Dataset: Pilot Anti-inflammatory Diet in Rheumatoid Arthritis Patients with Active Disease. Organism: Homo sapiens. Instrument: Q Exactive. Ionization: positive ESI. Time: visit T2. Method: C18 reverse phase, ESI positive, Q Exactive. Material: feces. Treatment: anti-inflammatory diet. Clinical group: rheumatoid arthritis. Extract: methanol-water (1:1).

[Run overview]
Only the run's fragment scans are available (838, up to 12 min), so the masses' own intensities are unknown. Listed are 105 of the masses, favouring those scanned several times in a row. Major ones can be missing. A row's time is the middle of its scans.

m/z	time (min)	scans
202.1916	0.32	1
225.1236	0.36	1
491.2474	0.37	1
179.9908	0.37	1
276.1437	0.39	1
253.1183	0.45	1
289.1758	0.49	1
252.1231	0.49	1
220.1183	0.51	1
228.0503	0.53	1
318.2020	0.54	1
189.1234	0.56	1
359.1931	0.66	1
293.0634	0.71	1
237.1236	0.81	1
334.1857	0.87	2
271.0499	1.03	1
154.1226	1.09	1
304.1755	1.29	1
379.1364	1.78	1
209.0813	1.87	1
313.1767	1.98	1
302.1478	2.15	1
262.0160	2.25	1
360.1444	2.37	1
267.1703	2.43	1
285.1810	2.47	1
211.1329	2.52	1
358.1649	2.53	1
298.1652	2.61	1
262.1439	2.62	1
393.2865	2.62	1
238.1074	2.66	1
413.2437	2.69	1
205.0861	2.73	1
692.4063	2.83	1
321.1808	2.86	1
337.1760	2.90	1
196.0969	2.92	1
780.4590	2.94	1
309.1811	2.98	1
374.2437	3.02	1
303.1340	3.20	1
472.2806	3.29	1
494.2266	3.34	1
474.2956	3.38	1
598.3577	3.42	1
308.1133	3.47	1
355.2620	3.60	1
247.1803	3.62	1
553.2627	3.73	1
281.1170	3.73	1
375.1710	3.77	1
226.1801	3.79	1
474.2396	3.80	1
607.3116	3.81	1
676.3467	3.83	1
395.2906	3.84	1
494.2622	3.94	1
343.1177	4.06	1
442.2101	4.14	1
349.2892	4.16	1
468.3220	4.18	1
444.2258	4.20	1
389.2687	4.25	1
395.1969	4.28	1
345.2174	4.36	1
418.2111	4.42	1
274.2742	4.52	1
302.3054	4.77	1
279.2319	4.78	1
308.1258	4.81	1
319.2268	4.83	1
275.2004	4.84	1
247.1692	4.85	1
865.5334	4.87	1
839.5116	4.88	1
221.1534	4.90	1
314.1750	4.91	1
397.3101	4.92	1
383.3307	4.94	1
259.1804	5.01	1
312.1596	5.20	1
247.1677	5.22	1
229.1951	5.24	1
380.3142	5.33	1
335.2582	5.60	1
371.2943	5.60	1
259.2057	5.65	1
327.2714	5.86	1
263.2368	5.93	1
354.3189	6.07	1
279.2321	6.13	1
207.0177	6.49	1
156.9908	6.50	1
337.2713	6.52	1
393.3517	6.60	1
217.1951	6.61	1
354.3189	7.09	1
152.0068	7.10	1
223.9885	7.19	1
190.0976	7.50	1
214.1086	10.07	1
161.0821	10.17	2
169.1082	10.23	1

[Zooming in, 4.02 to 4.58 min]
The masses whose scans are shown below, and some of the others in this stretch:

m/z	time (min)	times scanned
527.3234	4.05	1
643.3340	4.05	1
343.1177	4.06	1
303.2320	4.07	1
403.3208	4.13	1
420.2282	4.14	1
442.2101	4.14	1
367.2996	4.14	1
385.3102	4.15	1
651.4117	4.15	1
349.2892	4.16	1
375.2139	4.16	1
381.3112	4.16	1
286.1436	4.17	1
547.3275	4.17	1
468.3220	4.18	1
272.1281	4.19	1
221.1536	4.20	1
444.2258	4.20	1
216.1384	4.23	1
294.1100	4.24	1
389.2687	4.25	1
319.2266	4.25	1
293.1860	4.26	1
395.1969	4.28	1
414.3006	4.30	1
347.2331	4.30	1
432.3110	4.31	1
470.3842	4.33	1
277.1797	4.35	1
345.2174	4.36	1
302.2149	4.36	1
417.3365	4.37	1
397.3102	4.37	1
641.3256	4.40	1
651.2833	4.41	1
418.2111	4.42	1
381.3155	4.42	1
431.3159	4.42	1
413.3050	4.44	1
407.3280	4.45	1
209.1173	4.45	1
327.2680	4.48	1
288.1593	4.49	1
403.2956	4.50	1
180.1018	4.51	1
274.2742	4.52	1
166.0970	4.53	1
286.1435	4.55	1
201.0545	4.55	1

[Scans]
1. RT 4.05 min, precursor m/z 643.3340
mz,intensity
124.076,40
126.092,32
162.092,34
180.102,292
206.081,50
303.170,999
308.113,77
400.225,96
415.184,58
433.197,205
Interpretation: Ion C33H47N4O9+, likely [M+H]+ of C33H46N4O9; structure open. A better scan would help confirm this. Confidence 0.76.
Fragment ions: 433.197: C22H29N2O7+; 415.184: C17H27N4O8+; 400.225: C22H30N3O4+; 308.113: C15H18NO6+; 303.170: C17H23N2O3+; 206.081: C11H12NO3+; 180.102: C10H14NO2+

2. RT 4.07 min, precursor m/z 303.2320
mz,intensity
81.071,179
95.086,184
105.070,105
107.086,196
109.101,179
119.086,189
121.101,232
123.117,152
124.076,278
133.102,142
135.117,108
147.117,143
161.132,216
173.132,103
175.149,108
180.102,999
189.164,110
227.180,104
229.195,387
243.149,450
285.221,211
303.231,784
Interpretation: The ion is C20H31O2+. Confidence 1.00.
Fragment ions: 303.231: precursor; 229.195: C17H25+; 227.180: C17H23+; 189.164: C14H21+; 175.149: C13H19+; 173.132: C13H17+; 161.132: C12H17+; 147.117: C11H15+; 135.117: C10H15+; 133.102: C10H13+; 123.117: C9H15+; 121.101: C9H13+; 119.086: C9H11+; 109.101: C8H13+; 107.086: C8H11+; 105.070: C8H9+; 95.086: C7H11+; 81.071: C6H9+

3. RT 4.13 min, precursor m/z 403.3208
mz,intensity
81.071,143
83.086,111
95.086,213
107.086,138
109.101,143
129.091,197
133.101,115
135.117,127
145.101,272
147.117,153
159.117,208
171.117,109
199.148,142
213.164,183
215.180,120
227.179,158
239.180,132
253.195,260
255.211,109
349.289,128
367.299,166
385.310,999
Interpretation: The ion is C26H43O3+. Confidence 1.00. Likely class: Steroids and steroid derivatives.
Fragment ions: 385.310: C26H41O2+; 367.299: C26H39O+; 349.289: C26H37+; 255.211: C19H27+; 227.179: C17H23+; 215.180: C16H23+; 213.164: C16H21+; 199.148: C15H19+; 171.117: C13H15+; 159.117: C12H15+; 147.117: C11H15+; 145.101: C11H13+; 135.117: C10H15+; 133.101: C10H13+; 129.091: C7H13O2+; 109.101: C8H13+; 107.086: C8H11+; 95.086: C7H11+; 83.086: C6H11+; 81.071: C6H9+

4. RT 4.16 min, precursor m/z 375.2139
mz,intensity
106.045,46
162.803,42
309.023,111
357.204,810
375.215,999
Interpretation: Ion C20H32NaO5+, likely [M+Na]+ of C20H32O5; structure open. Confidence 0.85.
Fragment ions: 375.215: precursor; 357.204: C20H30NaO4+
Ranked candidates for C20H32O5 [M+Na]+: Prostaglandin E2, CCCCCC(O)C=CC1C(O)CC(=O)C1CC=CCCCC(=O)O, p=38%; PGI2, CCCCCC(O)C=CC1C(O)CC2OC(=CCCCC(=O)O)CC21, p=22%; PGD2 (LMFA03010004), CCCCCC(O)C=CC1C(=O)CC(O)C1CC=CCCCC(=O)O, p=9%; CCCCCC1C(=O)CC(O)C1C=CC(O)CC=CCCCC(=O)O, p=4%; Prostaglandin H2, CCCCCC(O)C=CC1C2CC(OO2)C1CC=CCCCC(=O)O, p=4%; something else, p=23%

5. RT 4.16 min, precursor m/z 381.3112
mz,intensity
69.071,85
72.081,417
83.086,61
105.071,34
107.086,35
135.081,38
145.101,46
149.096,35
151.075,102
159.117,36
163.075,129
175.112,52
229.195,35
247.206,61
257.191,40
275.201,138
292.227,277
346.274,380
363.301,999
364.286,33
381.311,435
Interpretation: The ion is C22H41N2O3+. Confidence 0.98.
Fragment ions: 381.311: precursor; 363.301: C22H39N2O2+; 346.274: C22H36NO2+; 247.206: C17H27O+; 175.112: C12H15O+; 163.075: C10H11O2+; 151.075: C9H11O2+; 145.101: C11H13+; 83.086: C6H11+; 72.081: C4H10N+; 69.071: C5H9+

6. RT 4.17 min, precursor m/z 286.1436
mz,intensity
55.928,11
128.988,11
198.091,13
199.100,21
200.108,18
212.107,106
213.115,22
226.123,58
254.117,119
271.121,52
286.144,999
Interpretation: The ion is C17H20NO3+. Confidence 0.98.
Fragment ions: 286.144: precursor; 271.121: C16H17NO3+•; 254.117: C16H16NO2+; 226.123: C15H16NO+; 213.115: C14H15NO+•; 212.107: C14H14NO+; 200.108: C13H14NO+; 199.100: C13H13NO+•; 198.091: C13H12NO+

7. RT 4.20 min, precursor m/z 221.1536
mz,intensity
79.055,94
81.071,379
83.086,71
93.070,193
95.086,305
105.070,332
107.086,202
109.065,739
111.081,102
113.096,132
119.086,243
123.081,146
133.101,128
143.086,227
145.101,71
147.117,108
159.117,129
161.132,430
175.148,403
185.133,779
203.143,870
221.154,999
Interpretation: The ion is C14H21O2+. Confidence 0.99.
Fragment ions: 221.154: precursor; 203.143: C14H19O+; 185.133: C14H17+; 175.148: C13H19+; 161.132: C12H17+; 159.117: C12H15+; 147.117: C11H15+; 145.101: C11H13+; 143.086: C11H11+; 133.101: C10H13+; 123.081: C8H11O+; 119.086: C9H11+; 113.096: C7H13O+; 111.081: C7H11O+; 109.065: C7H9O+; 107.086: C8H11+; 105.070: C8H9+; 95.086: C7H11+; 93.070: C7H9+; 83.086: C6H11+; 81.071: C6H9+; 79.055: C6H7+

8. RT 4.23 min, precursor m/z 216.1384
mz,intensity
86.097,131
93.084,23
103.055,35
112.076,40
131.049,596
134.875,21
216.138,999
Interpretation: Tentatively N-Cinnamoylpiperidine, O=C(C=Cc1ccccc1)N1CCCCC1 (C14H17NO, [M+H]+). Confidence 0.53. Likely class: Cinnamic acids and derivatives.
Fragment ions: 216.138: precursor; 131.049: C9H7O+; 112.076: C6H10NO+; 103.055: C8H7+; 86.097: C5H12N+
Ranked candidates for C14H17NO [M+H]+: N-Cinnamoylpiperidine, O=C(C=Cc1ccccc1)N1CCCCC1, p=53%; something else, p=47%

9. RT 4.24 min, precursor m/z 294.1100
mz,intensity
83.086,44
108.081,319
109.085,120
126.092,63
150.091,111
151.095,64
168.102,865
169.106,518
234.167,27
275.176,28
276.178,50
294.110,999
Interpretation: [M+Na]+ of C16H17NO3, probably Piperyline, O=C(C=CC=Cc1ccc2c(c1)OCO2)N1CCCC1. Confidence 0.86. Likely class: Benzodioxoles. This ion alone may not settle the call.
Fragment ions: 294.110: precursor; 168.102: C9H14NO2+; 150.091: C9H12NO+ (*C=CC=CC(=O)N1CCCC1); 126.092: C7H12NO+ (*C=CC(=O)N1CCCC1); 108.081: C7H10N+; 83.086: C6H11+

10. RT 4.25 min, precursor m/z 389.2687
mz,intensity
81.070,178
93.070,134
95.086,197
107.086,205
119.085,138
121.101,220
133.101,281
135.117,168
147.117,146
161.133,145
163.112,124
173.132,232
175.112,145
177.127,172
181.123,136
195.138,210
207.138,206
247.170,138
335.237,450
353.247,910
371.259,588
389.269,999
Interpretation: The ion is C24H37O4+. Confidence 1.00.
Fragment ions: 389.269: precursor; 371.259: C24H35O3+; 353.247: C24H33O2+; 335.237: C24H31O+; 247.170: C16H23O2+; 207.138: C13H19O2+; 195.138: C12H19O2+; 181.123: C11H17O2+; 177.127: C12H17O+; 175.112: C12H15O+; 173.132: C13H17+; 163.112: C11H15O+; 161.133: C12H17+; 147.117: C11H15+; 135.117: C10H15+; 133.101: C10H13+; 121.101: C9H13+; 119.085: C9H11+; 107.086: C8H11+; 95.086: C7H11+; 93.070: C7H9+; 81.070: C6H9+

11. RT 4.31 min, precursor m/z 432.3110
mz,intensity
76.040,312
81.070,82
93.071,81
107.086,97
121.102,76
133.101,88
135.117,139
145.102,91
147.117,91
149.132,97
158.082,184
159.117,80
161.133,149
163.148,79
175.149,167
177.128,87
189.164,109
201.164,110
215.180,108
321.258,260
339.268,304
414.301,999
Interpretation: [M+H-H2O]+ of Glycoursodeoxycholic acid (C26H43NO5); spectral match. CC(CCC(=O)NCC(=O)O)C1CCC2C3C(O)CC4CC(O)CCC4(C)C3CCC12C.
Fragment ions: 414.301: C26H40NO3+; 339.268: C24H35O+; 321.258: C24H33+; 215.180: C16H23+; 201.164: C15H21+; 189.164: C14H21+; 177.128: C12H17O+; 175.149: C13H19+; 163.148: C12H19+; 161.133: C12H17+; 159.117: C12H15+; 158.082: C7H12NO3+ (*C(C)CCC(=O)NCC(=O)O); 149.132: C11H17+; 147.117: C11H15+; 145.102: C11H13+; 135.117: C10H15+; 133.101: C10H13+; 121.102: C9H13+; 107.086: C8H11+; 93.071: C7H9+; 81.070: C6H9+; 76.040: C2H6NO2+

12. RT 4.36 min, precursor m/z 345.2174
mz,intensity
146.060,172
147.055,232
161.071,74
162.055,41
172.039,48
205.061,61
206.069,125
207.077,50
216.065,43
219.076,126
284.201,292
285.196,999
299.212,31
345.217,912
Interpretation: Ion C20H29N2O3+, likely [M+H]+ of C20H28N2O3; structure open. Confidence 0.86.
Fragment ions: 345.217: precursor; 285.196: C18H25N2O+; 284.201: C19H26NO+; 219.076: C11H11N2O3+; 216.065: C12H10NO3+; 207.077: C10H11N2O3+; 206.069: C10H10N2O3+•; 205.061: C10H9N2O3+; 172.039: C10H6NO2+; 162.055: C9H8NO2+; 161.071: C9H9N2O+; 147.055: C8H7N2O+; 146.060: C9H8NO+

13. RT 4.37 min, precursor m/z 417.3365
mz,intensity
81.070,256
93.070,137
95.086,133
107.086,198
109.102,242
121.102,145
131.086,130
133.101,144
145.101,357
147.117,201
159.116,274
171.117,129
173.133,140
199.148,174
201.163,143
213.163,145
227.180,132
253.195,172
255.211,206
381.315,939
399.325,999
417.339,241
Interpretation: The ion is C27H45O3+. Confidence 1.00. Likely class: Steroids and steroid derivatives.
Fragment ions: 417.339: precursor; 399.325: C27H43O2+; 381.315: C27H41O+; 255.211: C19H27+; 227.180: C17H23+; 213.163: C16H21+; 201.163: C15H21+; 199.148: C15H19+; 173.133: C13H17+; 171.117: C13H15+; 159.116: C12H15+; 147.117: C11H15+; 145.101: C11H13+; 133.101: C10H13+; 131.086: C10H11+; 121.102: C9H13+; 109.102: C8H13+; 107.086: C8H11+; 95.086: C7H11+; 93.070: C7H9+; 81.070: C6H9+

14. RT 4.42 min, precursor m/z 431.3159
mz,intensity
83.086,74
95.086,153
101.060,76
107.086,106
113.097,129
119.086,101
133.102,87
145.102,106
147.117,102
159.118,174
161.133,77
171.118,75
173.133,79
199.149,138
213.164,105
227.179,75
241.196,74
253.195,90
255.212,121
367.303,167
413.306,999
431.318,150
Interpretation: The ion is C27H43O4+. Confidence 1.00. Likely class: Steroids and steroid derivatives.
Fragment ions: 431.318: precursor; 413.306: C27H41O3+; 255.212: C19H27+; 253.195: C19H25+; 241.196: C18H25+; 227.179: C17H23+; 213.164: C16H21+; 199.149: C15H19+; 173.133: C13H17+; 171.118: C13H15+; 161.133: C12H17+; 159.118: C12H15+; 147.117: C11H15+; 145.102: C11H13+; 133.102: C10H13+; 119.086: C9H11+; 113.097: C7H13O+; 107.086: C8H11+; 101.060: C5H9O2+; 95.086: C7H11+; 83.086: C6H11+

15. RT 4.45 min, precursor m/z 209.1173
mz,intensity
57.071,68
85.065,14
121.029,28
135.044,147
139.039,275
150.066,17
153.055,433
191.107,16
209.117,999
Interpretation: The ion is C12H17O3+. Confidence 1.00.
Fragment ions: 209.117: precursor; 153.055: C8H9O3+; 139.039: C7H7O3+; 135.044: C8H7O2+; 121.029: C7H5O2+; 57.071: C4H9+

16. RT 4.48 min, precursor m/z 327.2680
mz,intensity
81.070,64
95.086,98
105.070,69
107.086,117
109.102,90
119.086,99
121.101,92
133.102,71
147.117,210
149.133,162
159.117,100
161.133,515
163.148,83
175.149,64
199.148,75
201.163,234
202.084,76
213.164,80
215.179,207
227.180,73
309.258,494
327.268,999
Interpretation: The ion is C23H35O+. Confidence 1.00.
Fragment ions: 327.268: precursor; 309.258: C23H33+; 227.180: C17H23+; 215.179: C16H23+; 213.164: C16H21+; 199.148: C15H19+; 175.149: C13H19+; 163.148: C12H19+; 161.133: C12H17+; 159.117: C12H15+; 149.133: C11H17+; 147.117: C11H15+; 133.102: C10H13+; 121.101: C9H13+; 119.086: C9H11+; 109.102: C8H13+; 107.086: C8H11+; 105.070: C8H9+; 95.086: C7H11+; 81.070: C6H9+
Ranked candidates for C23H34O [M+H]+: C=C1C=CCC23CCC4C(CCC5CC(O)CCC54C)C2CCC13, p=7%; C#CC(C)C1CCC2C3CC=C4CC(O)CCC4(C)C3CCC12C, p=6%; CC1CC(O)CC2CCC3=C4CCC5CCCCC5C4=CCC3C12, p=3%; something else, p=84%

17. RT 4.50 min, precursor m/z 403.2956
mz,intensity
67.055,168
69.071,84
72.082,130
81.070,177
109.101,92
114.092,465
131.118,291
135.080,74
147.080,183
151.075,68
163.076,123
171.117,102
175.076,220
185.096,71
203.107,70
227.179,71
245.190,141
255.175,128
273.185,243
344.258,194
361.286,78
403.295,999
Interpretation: Ion formula probably C24H39N2O3+. Confidence 0.60.
Fragment ions: 403.295: precursor; 361.286: C22H37N2O2+; 273.185: C18H25O2+; 255.175: C18H23O+; 245.190: C17H25O+; 227.179: C17H23+; 203.107: C13H15O2+; 185.096: C13H13O+; 175.076: C11H11O2+; 171.117: C13H15+; 163.076: C10H11O2+; 151.075: C9H11O2+; 147.080: C10H11O+; 135.080: C9H11O+; 131.118: C6H15N2O+; 114.092: C6H12NO+; 109.101: C8H13+; 81.070: C6H9+; 72.082: C4H10N+; 69.071: C5H9+; 67.055: C5H7+

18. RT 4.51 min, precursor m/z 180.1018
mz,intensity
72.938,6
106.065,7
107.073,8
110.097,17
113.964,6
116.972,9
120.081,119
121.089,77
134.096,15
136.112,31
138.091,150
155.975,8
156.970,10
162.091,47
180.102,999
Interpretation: The ion is C10H14NO2+. Confidence 0.99.
Fragment ions: 180.102: precursor; 162.091: C10H12NO+; 138.091: C8H12NO+; 136.112: C9H14N+; 134.096: C9H12N+; 121.089: C8H11N+•; 120.081: C8H10N+; 110.097: C7H12N+; 106.065: C7H8N+

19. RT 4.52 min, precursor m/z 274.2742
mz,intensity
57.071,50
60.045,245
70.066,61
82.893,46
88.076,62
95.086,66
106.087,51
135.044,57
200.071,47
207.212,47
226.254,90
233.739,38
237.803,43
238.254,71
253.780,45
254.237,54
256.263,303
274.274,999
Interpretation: Ion C16H36NO2+, likely [M+H]+ of C16H35NO2; structure open. Confidence 0.72.
Fragment ions: 274.274: precursor; 256.263: C16H34NO+; 238.254: C16H32N+; 226.254: C15H32N+; 207.212: C15H27+; 106.087: C4H12NO2+; 95.086: C7H11+; 88.076: C4H10NO+; 70.066: C4H8N+; 60.045: C2H6NO+; 57.071: C4H9+

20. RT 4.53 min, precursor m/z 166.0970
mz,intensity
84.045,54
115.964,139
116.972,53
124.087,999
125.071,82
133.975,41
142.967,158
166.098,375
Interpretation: Ion C8H12N3O+, likely [M+H]+ of C8H11N3O; structure open. Confidence 0.95. Likely class: Organonitrogen compounds.
Fragment ions: 166.098: precursor; 125.071: C6H9N2O+; 124.087: C6H10N3+; 84.045: C4H6NO+
Ranked candidates for C8H11N3O [M+H]+: N-(4,6-dimethylpyrimidin-2-yl)acetamide, CC(=O)Nc1nc(C)cc(C)n1, p=5%; N-(2,5-dimethylpyrimidin-4-yl)acetamide, CC(=O)Nc1nc(C)ncc1C (in silico), p=5%; something else, p=90%

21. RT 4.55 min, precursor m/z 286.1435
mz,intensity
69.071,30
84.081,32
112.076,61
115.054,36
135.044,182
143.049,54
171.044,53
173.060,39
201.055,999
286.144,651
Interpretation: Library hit: Piperine; C17H19NO3; [M+H]+; c1cc(C=CC=CC(=O)N2CCCCC2)cc2c1OCO2.
Fragment ions: 286.144: precursor; 201.055: C12H9O3+ (*C(=O)C=CC=Cc1ccc2c(c1)OCO2); 173.060: C11H9O2+ (*C=CC=Cc1ccc2c(c1)OCO2); 171.044: C11H7O2+; 143.049: C10H7O+; 135.044: C8H7O2+; 115.054: C9H7+; 112.076: C6H10NO+ (*C(=O)N1CCCCC1); 84.081: C5H10N+ tetrahydropyridinium (piperidine type); 69.071: C5H9+

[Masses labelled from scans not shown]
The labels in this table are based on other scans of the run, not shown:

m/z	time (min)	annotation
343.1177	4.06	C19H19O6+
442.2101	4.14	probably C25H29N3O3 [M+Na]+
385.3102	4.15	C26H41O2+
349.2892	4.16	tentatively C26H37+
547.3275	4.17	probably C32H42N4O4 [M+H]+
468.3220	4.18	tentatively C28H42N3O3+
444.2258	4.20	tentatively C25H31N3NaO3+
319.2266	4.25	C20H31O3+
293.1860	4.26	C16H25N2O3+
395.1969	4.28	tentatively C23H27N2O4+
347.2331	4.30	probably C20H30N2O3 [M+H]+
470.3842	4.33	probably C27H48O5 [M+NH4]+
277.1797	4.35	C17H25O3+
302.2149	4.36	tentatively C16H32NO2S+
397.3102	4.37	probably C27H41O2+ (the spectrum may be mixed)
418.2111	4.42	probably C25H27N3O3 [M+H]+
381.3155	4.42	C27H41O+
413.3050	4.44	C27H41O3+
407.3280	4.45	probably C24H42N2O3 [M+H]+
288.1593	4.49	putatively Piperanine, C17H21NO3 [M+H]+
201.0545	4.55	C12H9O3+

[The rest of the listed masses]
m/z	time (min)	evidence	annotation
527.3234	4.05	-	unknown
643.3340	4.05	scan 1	probably C33H46N4O9 [M+H]+
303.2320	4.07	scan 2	C20H31O2+
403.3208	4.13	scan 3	C26H43O3+
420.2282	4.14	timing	probably [M+H]+ of the molecule that gives 442.2101 (C25H29N3O3)
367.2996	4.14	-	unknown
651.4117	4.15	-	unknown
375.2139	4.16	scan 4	probably C20H32O5 [M+Na]+
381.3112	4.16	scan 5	C22H41N2O3+
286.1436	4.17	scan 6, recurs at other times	C17H20NO3+ (perhaps background, or a peak's tail)
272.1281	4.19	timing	probably [M+H]+ of the molecule that gives 294.1100 (likely Piperyline)
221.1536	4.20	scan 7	C14H21O2+
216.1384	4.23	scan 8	tentatively N-Cinnamoylpiperidine, C14H17NO [M+H]+
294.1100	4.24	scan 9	likely Piperyline, C16H17NO3 [M+Na]+
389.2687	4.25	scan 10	C24H37O4+
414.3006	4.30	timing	probably [M+H-2H2O]+ of the molecule that gives 432.3110 (putatively Glycoursodeoxycholic acid)
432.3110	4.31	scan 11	putatively Glycoursodeoxycholic acid, C26H43NO5 [M+H-H2O]+
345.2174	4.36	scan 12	probably C20H28N2O3 [M+H]+
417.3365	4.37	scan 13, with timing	probably [M+H-2H2O]+ of the molecule that gives 470.3842 (C27H48O5)
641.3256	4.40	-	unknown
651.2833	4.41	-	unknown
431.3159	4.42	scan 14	C27H43O4+
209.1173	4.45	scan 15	C12H17O3+
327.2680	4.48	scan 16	C23H35O+
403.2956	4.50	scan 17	tentatively C24H39N2O3+
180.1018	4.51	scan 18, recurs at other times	C10H14NO2+ (perhaps background, or a peak's tail)
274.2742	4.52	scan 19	probably C16H35NO2 [M+H]+
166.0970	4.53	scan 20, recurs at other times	probably C8H11N3O [M+H]+ (perhaps background, or a peak's tail)
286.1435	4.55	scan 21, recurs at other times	putatively Piperine, C17H19NO3 [M+H]+ (perhaps background, or a peak's tail)

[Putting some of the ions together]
- At 4.14 min, 2 masses probably come from one molecule, C25H29N3O3: 442.2101 [M+Na]+ and 420.2282 [M+H]+.
- At 4.24 min, 2 masses probably come from one molecule, likely Piperyline (C16H17NO3): 294.1100 [M+Na]+ and 272.1281 [M+H]+.
- At 4.31 min, 2 masses probably come from one molecule, putatively Glycoursodeoxycholic acid (C26H43NO5): 432.3110 [M+H-H2O]+ and 414.3006 [M+H-2H2O]+.
- At 4.33 min, 2 masses probably come from one molecule, C27H48O5: 470.3842 [M+NH4]+ and 417.3365 [M+H-2H2O]+.